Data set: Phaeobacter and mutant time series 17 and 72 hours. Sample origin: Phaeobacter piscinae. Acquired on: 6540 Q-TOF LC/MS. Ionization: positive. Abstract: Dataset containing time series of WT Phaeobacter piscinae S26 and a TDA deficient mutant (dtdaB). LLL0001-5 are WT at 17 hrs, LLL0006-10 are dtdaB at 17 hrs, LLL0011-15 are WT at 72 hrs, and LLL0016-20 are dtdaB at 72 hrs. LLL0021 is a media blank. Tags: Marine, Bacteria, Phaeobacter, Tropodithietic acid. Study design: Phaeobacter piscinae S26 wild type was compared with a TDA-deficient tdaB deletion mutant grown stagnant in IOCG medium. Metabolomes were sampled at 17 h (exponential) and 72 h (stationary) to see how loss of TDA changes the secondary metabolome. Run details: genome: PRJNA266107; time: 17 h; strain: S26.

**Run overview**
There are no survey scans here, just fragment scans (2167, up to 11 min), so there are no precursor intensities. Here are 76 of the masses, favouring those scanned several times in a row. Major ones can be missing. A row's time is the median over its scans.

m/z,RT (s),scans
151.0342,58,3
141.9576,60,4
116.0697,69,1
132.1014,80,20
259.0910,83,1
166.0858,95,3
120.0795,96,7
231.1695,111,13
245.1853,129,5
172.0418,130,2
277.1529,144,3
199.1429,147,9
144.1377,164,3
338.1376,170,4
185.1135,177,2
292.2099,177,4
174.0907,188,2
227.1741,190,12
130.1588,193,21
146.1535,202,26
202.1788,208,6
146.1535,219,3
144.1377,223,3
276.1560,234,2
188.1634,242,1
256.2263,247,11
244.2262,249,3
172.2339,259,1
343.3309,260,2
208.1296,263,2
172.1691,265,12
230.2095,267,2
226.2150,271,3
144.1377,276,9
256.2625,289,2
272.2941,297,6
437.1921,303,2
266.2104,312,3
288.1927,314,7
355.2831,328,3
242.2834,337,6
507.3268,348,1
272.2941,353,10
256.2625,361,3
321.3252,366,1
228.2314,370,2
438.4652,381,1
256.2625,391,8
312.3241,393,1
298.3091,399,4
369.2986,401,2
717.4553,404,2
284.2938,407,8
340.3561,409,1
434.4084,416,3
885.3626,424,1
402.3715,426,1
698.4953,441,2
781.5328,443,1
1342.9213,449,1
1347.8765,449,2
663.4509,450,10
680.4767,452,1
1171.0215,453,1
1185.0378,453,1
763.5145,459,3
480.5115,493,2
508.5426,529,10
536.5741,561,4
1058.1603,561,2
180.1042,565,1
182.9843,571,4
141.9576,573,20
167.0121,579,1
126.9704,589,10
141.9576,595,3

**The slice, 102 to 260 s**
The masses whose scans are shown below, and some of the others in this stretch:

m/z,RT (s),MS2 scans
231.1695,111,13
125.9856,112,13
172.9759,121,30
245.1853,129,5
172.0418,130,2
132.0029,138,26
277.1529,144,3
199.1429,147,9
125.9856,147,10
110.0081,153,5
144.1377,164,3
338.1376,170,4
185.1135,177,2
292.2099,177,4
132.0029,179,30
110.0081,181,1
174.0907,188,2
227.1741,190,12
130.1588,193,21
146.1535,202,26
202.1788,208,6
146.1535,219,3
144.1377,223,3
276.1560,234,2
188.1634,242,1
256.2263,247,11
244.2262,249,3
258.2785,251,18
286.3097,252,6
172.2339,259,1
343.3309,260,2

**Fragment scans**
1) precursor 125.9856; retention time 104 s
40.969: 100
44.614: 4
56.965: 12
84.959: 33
Likely inorganic or metal-containing ion. Estimated probability 0.80.

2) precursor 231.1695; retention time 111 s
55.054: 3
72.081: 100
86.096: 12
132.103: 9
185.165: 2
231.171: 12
Likely formula C11H22N2O3 ([M+H]+, ion C11H23N2O3+). Estimated probability 1.00.
Assigned peaks:
  231.171 C11H23N2O3+ precursor
  86.096 C5H12N+
  72.081 C4H10N+
Chance of each structure for C11H22N2O3 [M+H]+:
  Valylleucine, CC(C)CC(NC(=O)C(N)C(C)C)C(=O)O: 8%
  ValylIsoleucine, CCC(C)C(NC(=O)C(N)C(C)C)C(=O)O: 5%
  not listed: 87%

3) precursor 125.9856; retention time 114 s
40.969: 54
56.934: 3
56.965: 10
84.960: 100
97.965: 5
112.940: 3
Likely inorganic or metal-containing ion. Estimated probability 0.80.

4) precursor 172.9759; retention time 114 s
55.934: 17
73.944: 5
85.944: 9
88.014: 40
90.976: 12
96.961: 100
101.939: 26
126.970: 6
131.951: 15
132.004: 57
Likely inorganic or metal-containing ion. Estimated probability 0.80.

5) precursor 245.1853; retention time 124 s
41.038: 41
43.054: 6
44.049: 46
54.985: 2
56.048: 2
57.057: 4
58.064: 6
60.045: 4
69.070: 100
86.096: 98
Likely formula C12H24N2O3 ([M+H]+, ion C12H25N2O3+). Estimated probability 0.99.
Assigned peaks:
  86.096 C5H12N+
  69.070 C5H9+
  58.064 C3H8N+
  44.049 C2H6N+
  43.054 C3H7+
  41.038 C3H5+

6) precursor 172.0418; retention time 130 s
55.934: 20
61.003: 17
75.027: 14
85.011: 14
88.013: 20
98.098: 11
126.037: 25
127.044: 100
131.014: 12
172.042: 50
Likely formula C7H9NO2S ([M+H]+, ion C7H10NO2S+). Estimated probability 0.83.
Assigned peaks:
  172.042 C7H10NO2S+ precursor
  126.037 C6H8NS+ (CH2O2 lost)
  85.011 C4H5S+ (C3H5NO2 lost)
  75.027 C3H7S+ (C4H3NO2 lost)
Chance of each structure for C7H9NO2S [M+H]+:
  2-(2-methyl-1,3-thiazol-5-yl)propanoic acid, Cc1ncc(C(C)C(=O)O)s1: 4%
  CC=CC1=NC(C(=O)O)CS1: 3%
  2-(2,4-dimethyl-1,3-thiazol-5-yl)acetic acid, Cc1nc(C)c(CC(=O)O)s1: 3%
  not listed: 90%

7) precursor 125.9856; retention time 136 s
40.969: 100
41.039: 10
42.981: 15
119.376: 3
Likely inorganic or metal-containing ion. A better scan would help confirm this. Estimated probability 0.73.

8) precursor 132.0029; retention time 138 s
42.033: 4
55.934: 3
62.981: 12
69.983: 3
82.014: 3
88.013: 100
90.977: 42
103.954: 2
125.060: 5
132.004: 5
Likely inorganic or metal-containing ion. A better scan would help confirm this. Estimated probability 0.78.

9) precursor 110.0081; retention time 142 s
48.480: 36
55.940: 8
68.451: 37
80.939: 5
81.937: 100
Likely inorganic or metal-containing ion. A better scan would help confirm this. Estimated probability 0.76.

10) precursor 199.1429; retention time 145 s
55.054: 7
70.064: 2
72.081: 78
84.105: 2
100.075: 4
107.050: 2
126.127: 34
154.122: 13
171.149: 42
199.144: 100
The ion is C10H19N2O2+. Estimated probability 1.00.
Assigned peaks:
  199.144 C10H19N2O2+ precursor
  171.149 C9H19N2O+ (CO lost)
  154.122 C9H16NO+ (CH3NO lost)
  126.127 C8H16N+ (C2H3NO2 lost)
  100.075 C5H10NO+ (C5H9NO lost)
  72.081 C4H10N+
  55.054 C4H7+

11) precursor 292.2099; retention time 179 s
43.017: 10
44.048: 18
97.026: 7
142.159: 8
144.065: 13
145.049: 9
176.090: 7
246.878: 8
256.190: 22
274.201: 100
Likely formula C14H29NO5 ([M+H]+, ion C14H30NO5+). Estimated probability 0.95. Likely class: Organooxygen compounds.
Assigned peaks:
  274.201 C14H28NO4+ (H2O lost)
  256.190 C14H26NO3+ (2 H2O lost)
  145.049 C6H9O4+
  144.065 C6H10NO3+
  142.159 C9H20N+
  44.048 C2H6N+
  43.017 C2H3O+

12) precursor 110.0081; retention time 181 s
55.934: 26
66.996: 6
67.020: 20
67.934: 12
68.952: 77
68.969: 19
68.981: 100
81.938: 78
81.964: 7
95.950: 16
Likely inorganic or metal-containing ion. Estimated probability 0.80.

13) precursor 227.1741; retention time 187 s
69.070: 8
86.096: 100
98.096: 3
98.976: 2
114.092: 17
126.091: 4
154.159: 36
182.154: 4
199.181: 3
Tentatively Cyclo(L-leucyl-leucyl), CC(C)CC1NC(=O)C(CC(C)C)NC1=O or a related isomer (C12H22N2O2, [M+H]+). Estimated probability 0.50.
Assigned peaks:
  154.159 C10H20N+ (C2H3NO2 lost)
  114.092 C6H12NO+
  86.096 C5H12N+
  69.070 C5H9+

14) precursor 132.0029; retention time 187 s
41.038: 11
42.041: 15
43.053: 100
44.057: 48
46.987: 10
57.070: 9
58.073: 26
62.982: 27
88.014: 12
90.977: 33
Likely salt cluster ion: C3H4NO2Na2+. A better scan would help confirm this. Estimated probability 0.95.

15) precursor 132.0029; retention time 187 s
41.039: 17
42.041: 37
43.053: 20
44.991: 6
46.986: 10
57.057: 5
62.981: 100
Likely salt cluster ion: C3H4NO2Na2+. A better scan would help confirm this. Estimated probability 0.95.

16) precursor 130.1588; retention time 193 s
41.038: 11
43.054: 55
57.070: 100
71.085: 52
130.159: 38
The ion is C8H20N+. Estimated probability 1.00.
Assigned peaks:
  130.159 C8H20N+ precursor
  71.085 C5H11+ (C3H9N lost)
  57.070 C4H9+ (C4H11N lost)
  43.054 C3H7+ (C5H13N lost)
  41.038 C3H5+

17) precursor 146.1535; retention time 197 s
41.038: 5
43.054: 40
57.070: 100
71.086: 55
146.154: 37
The ion is C8H20NO+. Estimated probability 1.00.
Assigned peaks:
  146.154 C8H20NO+ precursor
  71.086 C5H11+ (C3H9NO lost)
  57.070 C4H9+ (C4H11NO lost)
  43.054 C3H7+
  41.038 C3H5+

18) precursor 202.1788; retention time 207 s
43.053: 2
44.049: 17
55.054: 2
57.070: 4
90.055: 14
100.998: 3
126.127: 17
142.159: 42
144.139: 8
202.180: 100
Likely formula C11H23NO2 ([M+H]+, ion C11H24NO2+). Estimated probability 0.98. Likely class: Carboxylic acids and derivatives.
Assigned peaks:
  202.180 C11H24NO2+ precursor
  144.139 C8H18NO+ (C3H6O lost)
  142.159 C9H20N+ (C2H4O2 lost)
  126.127 C8H16N+ (C3H8O2 lost)
  90.055 C3H8NO2+
  57.070 C4H9+
  55.054 C4H7+
  44.049 C2H6N+
  43.053 C3H7+
Chance of each structure for C11H23NO2 [M+H]+:
  3-(octylamino)propanoic acid, CCCCCCCCNCCC(=O)O: 19%
  methyl 2-(octylamino)acetate, CCCCCCCCNCC(=O)OC: 7%
  not listed: 74%

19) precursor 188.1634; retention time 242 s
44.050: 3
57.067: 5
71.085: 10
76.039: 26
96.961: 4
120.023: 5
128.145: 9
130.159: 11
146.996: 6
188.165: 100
Likely formula C10H21NO2 ([M+H]+, ion C10H22NO2+). Estimated probability 0.98.
Assigned peaks:
  188.165 C10H22NO2+ precursor
  130.159 C8H20N+ (C2H2O2 lost)
  76.039 C2H6NO2+
  71.085 C5H11+
  44.050 C2H6N+
Chance of each structure for C10H21NO2 [M+H]+:
  2-(octan-2-ylamino)acetic acid, CCCCCCC(C)NCC(=O)O: 34%
  not listed: 66%

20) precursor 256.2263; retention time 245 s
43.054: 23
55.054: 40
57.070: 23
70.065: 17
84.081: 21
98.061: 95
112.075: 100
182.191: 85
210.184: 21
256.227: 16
Likely formula C15H29NO2 ([M+H]+, ion C15H30NO2+). Estimated probability 0.98.
Assigned peaks:
  256.227 C15H30NO2+ precursor
  210.184 C13H24NO+ (C2H6O lost)
  182.191 C12H24N+ (C3H6O2 lost)
  112.075 C6H10NO+
  98.061 C5H8NO+
  84.081 C5H10N+
  70.065 C4H8N+
  57.070 C4H9+
  55.054 C4H7+
  43.054 C3H7+

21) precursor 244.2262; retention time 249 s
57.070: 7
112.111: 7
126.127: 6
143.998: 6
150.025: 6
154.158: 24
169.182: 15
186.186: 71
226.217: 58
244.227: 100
Likely formula C14H29NO2 ([M+H]+, ion C14H30NO2+). Estimated probability 0.93.
Assigned peaks:
  244.227 C14H30NO2+ precursor
  226.217 C14H28NO+ (H2O lost)
  186.186 C11H24NO+ (C3H6O lost)
  154.158 C10H20N+ (C4H10O2 lost)
  126.127 C8H16N+
  112.111 C7H14N+
  57.070 C4H9+

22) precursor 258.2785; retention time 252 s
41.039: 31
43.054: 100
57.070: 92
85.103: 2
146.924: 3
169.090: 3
The ion is C16H36NO+. Estimated probability 0.96.
Assigned peaks:
  57.070 C4H9+
  43.054 C3H7+
  41.039 C3H5+

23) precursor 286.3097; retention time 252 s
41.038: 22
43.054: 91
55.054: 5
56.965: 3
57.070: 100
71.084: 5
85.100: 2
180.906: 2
The ion is C18H40NO+. Estimated probability 0.93.
Assigned peaks:
  71.084 C5H11+
  57.070 C4H9+
  55.054 C4H7+
  43.054 C3H7+
  41.038 C3H5+

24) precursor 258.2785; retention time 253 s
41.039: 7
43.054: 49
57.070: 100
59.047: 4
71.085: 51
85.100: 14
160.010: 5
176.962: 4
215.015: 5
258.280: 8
The ion is C16H36NO+. Estimated probability 0.99.
Assigned peaks:
  258.280 C16H36NO+ precursor
  85.100 C6H13+
  71.085 C5H11+
  57.070 C4H9+
  43.054 C3H7+
  41.039 C3H5+

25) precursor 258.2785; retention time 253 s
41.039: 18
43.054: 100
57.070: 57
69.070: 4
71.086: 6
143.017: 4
The ion is C16H36NO+. Estimated probability 0.96.
Assigned peaks:
  71.086 C5H11+
  69.070 C5H9+
  57.070 C4H9+
  43.054 C3H7+
  41.039 C3H5+

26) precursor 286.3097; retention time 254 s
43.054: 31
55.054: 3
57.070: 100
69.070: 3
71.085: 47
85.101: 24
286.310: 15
The ion is C18H40NO+. Estimated probability 1.00.
Assigned peaks:
  286.310 C18H40NO+ precursor
  85.101 C6H13+
  71.085 C5H11+
  57.070 C4H9+
  43.054 C3H7+

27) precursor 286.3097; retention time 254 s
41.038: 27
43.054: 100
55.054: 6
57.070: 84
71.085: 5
The ion is C18H40NO+. Estimated probability 0.93.
Assigned peaks:
  71.085 C5H11+
  57.070 C4H9+
  55.054 C4H7+
  43.054 C3H7+
  41.038 C3H5+

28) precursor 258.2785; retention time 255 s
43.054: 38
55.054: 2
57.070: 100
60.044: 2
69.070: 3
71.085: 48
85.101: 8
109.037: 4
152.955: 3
The ion is C16H36NO+. Estimated probability 0.99.
Assigned peaks:
  85.101 C6H13+
  71.085 C5H11+
  57.070 C4H9+
  43.054 C3H7+

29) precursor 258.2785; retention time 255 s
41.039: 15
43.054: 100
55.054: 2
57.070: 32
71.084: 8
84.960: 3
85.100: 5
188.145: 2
The ion is C16H36NO+. Estimated probability 0.96.
Assigned peaks:
  85.100 C6H13+
  71.084 C5H11+
  57.070 C4H9+
  43.054 C3H7+
  41.039 C3H5+

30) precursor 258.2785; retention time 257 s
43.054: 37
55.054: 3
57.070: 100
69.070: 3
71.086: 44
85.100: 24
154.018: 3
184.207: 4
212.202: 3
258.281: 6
The ion is C16H36NO+. Estimated probability 0.99.
Assigned peaks:
  258.281 C16H36NO+ precursor
  85.100 C6H13+
  71.086 C5H11+
  57.070 C4H9+
  43.054 C3H7+

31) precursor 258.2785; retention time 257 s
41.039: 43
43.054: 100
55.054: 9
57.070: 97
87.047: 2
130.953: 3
The ion is C16H36NO+. Estimated probability 0.96.
Assigned peaks:
  57.070 C4H9+
  55.054 C4H7+
  43.054 C3H7+
  41.039 C3H5+

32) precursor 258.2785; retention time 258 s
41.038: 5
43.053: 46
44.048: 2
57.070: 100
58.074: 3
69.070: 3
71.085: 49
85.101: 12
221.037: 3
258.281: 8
The ion is C16H36NO+. Estimated probability 0.99.
Assigned peaks:
  258.281 C16H36NO+ precursor
  85.101 C6H13+
  71.085 C5H11+
  57.070 C4H9+
  43.053 C3H7+
  41.038 C3H5+

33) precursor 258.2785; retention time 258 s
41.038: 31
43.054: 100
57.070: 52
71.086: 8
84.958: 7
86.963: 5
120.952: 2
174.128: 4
The ion is C16H36NO+. Estimated probability 0.96.
Assigned peaks:
  71.086 C5H11+
  57.070 C4H9+
  43.054 C3H7+
  41.038 C3H5+

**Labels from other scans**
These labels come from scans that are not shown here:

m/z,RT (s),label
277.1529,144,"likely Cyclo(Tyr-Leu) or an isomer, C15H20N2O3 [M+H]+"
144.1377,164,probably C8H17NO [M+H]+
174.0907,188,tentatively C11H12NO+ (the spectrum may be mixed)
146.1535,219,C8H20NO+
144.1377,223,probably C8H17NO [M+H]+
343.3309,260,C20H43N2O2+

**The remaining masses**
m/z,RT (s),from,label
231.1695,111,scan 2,probably C11H22N2O3 [M+H]+
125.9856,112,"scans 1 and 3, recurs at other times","probably an inorganic or metal-containing ion (perhaps background, or a peak's tail)"
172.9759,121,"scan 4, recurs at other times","probably an inorganic or metal-containing ion (perhaps background, or a peak's tail)"
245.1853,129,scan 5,probably C12H24N2O3 [M+H]+
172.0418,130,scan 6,probably C7H9NO2S [M+H]+
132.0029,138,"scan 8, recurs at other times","probably an inorganic or metal-containing ion (perhaps background, or a peak's tail)"
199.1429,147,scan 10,C10H19N2O2+
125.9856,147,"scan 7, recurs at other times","probably an inorganic or metal-containing ion (perhaps background, or a peak's tail)"
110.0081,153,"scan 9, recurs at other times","probably an inorganic or metal-containing ion (perhaps background, or a peak's tail)"
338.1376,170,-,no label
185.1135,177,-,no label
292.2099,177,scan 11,probably C14H29NO5 [M+H]+
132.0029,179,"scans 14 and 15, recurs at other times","probably a salt cluster ion (perhaps background, or a peak's tail)"
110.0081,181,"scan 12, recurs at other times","probably an inorganic or metal-containing ion (perhaps background, or a peak's tail)"
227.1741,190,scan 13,"tentatively Cyclo(L-leucyl-leucyl) or an isomer, C12H22N2O2 [M+H]+"
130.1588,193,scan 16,C8H20N+
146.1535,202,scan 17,C8H20NO+
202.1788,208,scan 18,probably C11H23NO2 [M+H]+
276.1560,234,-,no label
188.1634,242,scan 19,probably C10H21NO2 [M+H]+
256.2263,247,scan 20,probably C15H29NO2 [M+H]+
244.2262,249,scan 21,probably C14H29NO2 [M+H]+
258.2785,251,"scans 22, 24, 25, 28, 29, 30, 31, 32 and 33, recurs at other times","C16H36NO+ (perhaps background, or a peak's tail)"
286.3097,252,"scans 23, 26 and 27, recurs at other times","C18H40NO+ (perhaps background, or a peak's tail)"
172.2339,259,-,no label